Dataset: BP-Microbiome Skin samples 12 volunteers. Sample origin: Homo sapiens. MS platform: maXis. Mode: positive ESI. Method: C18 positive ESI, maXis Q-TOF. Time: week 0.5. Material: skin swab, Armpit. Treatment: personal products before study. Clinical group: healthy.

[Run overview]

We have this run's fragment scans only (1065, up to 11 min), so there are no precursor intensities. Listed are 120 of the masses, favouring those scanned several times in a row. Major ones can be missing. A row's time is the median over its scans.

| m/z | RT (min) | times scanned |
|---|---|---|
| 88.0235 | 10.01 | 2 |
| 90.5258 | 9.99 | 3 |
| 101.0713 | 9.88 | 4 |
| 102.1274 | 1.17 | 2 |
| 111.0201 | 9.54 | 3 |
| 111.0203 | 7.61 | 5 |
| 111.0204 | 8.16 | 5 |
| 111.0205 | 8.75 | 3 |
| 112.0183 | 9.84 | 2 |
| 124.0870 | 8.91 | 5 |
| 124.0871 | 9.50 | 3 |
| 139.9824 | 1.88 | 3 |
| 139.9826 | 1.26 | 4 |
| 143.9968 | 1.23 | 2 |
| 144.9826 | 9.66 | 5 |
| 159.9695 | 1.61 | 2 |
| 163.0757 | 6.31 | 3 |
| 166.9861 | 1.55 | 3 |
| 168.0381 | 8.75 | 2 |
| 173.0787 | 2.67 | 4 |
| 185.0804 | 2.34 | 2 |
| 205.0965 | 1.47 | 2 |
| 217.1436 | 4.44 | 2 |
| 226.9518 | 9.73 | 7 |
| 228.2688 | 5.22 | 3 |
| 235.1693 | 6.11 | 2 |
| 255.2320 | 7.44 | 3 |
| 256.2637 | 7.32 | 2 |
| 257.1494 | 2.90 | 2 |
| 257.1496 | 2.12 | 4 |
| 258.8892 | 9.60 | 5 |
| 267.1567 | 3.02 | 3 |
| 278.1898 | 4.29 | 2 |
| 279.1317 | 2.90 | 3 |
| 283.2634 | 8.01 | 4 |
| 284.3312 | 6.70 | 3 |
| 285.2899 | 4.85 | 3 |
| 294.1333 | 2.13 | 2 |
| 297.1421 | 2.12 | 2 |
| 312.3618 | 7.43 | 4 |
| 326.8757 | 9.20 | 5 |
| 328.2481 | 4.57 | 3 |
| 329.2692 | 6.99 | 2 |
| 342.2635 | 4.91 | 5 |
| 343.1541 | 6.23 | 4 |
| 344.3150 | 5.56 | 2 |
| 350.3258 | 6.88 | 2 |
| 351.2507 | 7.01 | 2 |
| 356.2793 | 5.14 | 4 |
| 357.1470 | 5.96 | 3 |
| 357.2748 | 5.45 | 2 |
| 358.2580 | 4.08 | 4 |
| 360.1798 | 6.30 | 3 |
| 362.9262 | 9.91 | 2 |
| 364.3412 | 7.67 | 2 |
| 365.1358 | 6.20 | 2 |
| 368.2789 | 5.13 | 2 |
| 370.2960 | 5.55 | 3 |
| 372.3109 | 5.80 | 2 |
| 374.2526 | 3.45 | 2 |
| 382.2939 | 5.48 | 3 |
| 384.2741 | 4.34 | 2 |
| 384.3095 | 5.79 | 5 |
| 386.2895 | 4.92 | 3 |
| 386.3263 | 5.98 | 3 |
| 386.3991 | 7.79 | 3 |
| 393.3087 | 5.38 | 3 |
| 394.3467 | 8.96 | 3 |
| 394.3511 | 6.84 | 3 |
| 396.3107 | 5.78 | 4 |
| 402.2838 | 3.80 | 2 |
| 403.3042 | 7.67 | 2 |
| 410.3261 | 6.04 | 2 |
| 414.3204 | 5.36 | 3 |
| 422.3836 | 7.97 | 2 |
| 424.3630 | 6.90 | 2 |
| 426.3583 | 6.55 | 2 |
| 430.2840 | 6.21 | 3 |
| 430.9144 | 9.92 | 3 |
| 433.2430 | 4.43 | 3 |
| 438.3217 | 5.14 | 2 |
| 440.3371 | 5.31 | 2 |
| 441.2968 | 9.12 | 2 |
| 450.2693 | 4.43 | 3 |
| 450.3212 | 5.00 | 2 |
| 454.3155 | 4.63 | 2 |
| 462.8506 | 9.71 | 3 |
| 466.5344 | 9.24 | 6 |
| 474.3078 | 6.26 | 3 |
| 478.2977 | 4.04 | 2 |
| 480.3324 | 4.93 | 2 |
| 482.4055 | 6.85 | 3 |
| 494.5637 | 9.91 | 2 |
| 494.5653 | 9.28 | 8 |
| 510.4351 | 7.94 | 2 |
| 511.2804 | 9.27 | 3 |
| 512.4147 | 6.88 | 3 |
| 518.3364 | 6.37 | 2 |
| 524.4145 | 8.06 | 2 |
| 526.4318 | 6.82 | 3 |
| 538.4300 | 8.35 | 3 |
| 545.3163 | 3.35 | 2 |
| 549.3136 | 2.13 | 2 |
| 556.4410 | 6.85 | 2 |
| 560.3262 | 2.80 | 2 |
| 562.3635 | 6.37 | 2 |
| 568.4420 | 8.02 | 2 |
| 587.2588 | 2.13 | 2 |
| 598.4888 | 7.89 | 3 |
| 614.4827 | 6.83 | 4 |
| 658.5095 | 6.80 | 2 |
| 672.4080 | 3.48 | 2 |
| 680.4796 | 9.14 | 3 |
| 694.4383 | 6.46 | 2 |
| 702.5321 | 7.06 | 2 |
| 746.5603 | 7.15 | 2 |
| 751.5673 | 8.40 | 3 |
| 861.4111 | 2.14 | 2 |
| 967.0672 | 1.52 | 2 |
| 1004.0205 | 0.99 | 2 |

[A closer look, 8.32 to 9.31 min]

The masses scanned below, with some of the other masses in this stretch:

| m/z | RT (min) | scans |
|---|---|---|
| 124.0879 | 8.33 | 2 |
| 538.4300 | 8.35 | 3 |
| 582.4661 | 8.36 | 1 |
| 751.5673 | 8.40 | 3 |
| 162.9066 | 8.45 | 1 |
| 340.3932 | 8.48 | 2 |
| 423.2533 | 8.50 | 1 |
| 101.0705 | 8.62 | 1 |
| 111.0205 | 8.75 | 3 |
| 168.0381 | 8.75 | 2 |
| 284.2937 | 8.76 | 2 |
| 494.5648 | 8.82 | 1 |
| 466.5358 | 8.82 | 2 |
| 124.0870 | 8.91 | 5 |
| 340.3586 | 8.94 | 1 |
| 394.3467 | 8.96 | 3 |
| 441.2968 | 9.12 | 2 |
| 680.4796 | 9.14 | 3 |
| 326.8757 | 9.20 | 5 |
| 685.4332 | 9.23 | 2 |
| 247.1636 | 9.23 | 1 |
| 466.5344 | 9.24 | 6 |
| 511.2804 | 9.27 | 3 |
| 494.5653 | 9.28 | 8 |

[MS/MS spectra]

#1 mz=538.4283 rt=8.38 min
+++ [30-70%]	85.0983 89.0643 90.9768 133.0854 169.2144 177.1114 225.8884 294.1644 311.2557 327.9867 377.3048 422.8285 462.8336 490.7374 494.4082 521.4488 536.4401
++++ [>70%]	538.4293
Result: Formula: undetermined. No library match.

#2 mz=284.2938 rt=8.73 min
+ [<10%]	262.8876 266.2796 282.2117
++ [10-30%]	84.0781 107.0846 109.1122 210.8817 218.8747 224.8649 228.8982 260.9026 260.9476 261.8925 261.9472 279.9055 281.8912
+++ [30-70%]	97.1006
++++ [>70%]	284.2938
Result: Ion formula probably C18H38NO+. Much of the strong signal is not assigned to this ion.

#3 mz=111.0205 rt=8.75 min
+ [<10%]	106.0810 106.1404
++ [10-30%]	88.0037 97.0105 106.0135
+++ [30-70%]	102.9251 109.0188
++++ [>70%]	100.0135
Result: Ion formula probably C2H8O3P+. This scan alone may not settle the call. Much of the strong signal is not assigned to this ion.

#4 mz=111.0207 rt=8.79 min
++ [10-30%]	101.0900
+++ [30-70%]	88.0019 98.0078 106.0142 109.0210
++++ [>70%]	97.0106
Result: Ion formula probably C2H8O3P+. This scan alone may not settle the call. Much of the strong signal is not assigned to this ion.

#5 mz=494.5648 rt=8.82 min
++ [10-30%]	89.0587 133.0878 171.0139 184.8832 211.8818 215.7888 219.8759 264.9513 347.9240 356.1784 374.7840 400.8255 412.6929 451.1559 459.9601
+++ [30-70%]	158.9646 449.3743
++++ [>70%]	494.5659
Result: Ion formula probably C34H72N+. This scan alone may not settle the call. Much of the strong signal is not assigned to this ion.

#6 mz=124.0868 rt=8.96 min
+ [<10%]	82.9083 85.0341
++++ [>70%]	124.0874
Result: Ion formula C6H10N3+; adduct and structure open. This scan alone may not settle the call.

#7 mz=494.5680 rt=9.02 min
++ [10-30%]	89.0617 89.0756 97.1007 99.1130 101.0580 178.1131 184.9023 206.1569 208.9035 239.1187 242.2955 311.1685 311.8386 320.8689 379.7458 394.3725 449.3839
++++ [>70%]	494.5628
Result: Ion formula probably C34H72N+. This scan alone may not settle the call. Much of the strong signal is not assigned to this ion.

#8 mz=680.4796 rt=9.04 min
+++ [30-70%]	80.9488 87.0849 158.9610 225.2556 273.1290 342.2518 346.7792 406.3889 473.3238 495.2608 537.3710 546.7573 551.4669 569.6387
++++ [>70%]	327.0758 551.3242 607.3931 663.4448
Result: Ion formula probably C42H67NO4P+. This scan alone may not settle the call. Much of the strong signal is not assigned to this ion.

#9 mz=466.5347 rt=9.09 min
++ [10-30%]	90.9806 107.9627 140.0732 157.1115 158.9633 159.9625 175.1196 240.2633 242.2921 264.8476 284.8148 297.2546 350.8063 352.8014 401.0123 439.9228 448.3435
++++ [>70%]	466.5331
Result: Ion formula probably C32H68N+. This scan alone may not settle the call. Much of the strong signal is not assigned to this ion.

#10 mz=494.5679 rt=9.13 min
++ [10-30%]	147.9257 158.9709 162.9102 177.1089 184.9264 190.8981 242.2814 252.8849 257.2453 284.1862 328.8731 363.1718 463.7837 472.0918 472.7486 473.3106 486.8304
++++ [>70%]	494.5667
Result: Ion formula probably C34H72N+. This scan alone may not settle the call. Much of the strong signal is not assigned to this ion.

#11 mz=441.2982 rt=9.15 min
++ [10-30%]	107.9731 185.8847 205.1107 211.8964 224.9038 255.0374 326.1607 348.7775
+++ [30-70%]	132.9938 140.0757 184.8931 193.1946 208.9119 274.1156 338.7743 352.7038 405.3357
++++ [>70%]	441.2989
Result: Ion formula C26H42NaO4+; adduct and structure open. This ion alone may not settle the call. Much of the strong signal is not assigned to this ion.

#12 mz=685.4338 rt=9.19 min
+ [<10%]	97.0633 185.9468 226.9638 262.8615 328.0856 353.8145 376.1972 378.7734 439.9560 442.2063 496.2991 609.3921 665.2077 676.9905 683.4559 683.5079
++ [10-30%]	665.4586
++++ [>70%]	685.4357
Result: Ion formula probably C42H63NaO4P+. This ion alone may not settle the call.

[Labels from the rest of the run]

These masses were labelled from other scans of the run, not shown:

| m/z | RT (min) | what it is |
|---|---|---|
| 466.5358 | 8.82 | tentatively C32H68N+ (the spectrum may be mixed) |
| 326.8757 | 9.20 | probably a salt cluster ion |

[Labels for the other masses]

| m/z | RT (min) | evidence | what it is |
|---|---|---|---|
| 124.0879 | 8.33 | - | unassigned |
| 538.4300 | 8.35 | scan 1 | unassigned |
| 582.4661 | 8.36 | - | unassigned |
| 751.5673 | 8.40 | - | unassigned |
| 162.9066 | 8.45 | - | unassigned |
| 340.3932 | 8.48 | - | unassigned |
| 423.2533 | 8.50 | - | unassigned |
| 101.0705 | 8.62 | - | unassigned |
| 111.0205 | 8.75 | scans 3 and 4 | tentatively C2H8O3P+ (the spectrum may be mixed) |
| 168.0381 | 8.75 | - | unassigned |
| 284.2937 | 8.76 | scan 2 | tentatively C18H38NO+ (the spectrum may be mixed) |
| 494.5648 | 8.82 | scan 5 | tentatively C34H72N+ (the spectrum may be mixed) |
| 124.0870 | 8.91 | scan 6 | probably C6H10N3+ |
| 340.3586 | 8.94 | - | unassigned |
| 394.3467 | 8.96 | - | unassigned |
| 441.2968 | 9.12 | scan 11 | probably C26H42NaO4+ (the spectrum may be mixed) |
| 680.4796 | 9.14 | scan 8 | tentatively C42H67NO4P+ (the spectrum may be mixed) |
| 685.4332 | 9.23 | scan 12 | tentatively C42H63NaO4P+ |
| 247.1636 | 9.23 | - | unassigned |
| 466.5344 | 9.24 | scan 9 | tentatively C32H68N+ (the spectrum may be mixed) |
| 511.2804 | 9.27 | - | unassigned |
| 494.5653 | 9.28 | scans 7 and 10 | tentatively C34H72N+ (the spectrum may be mixed) |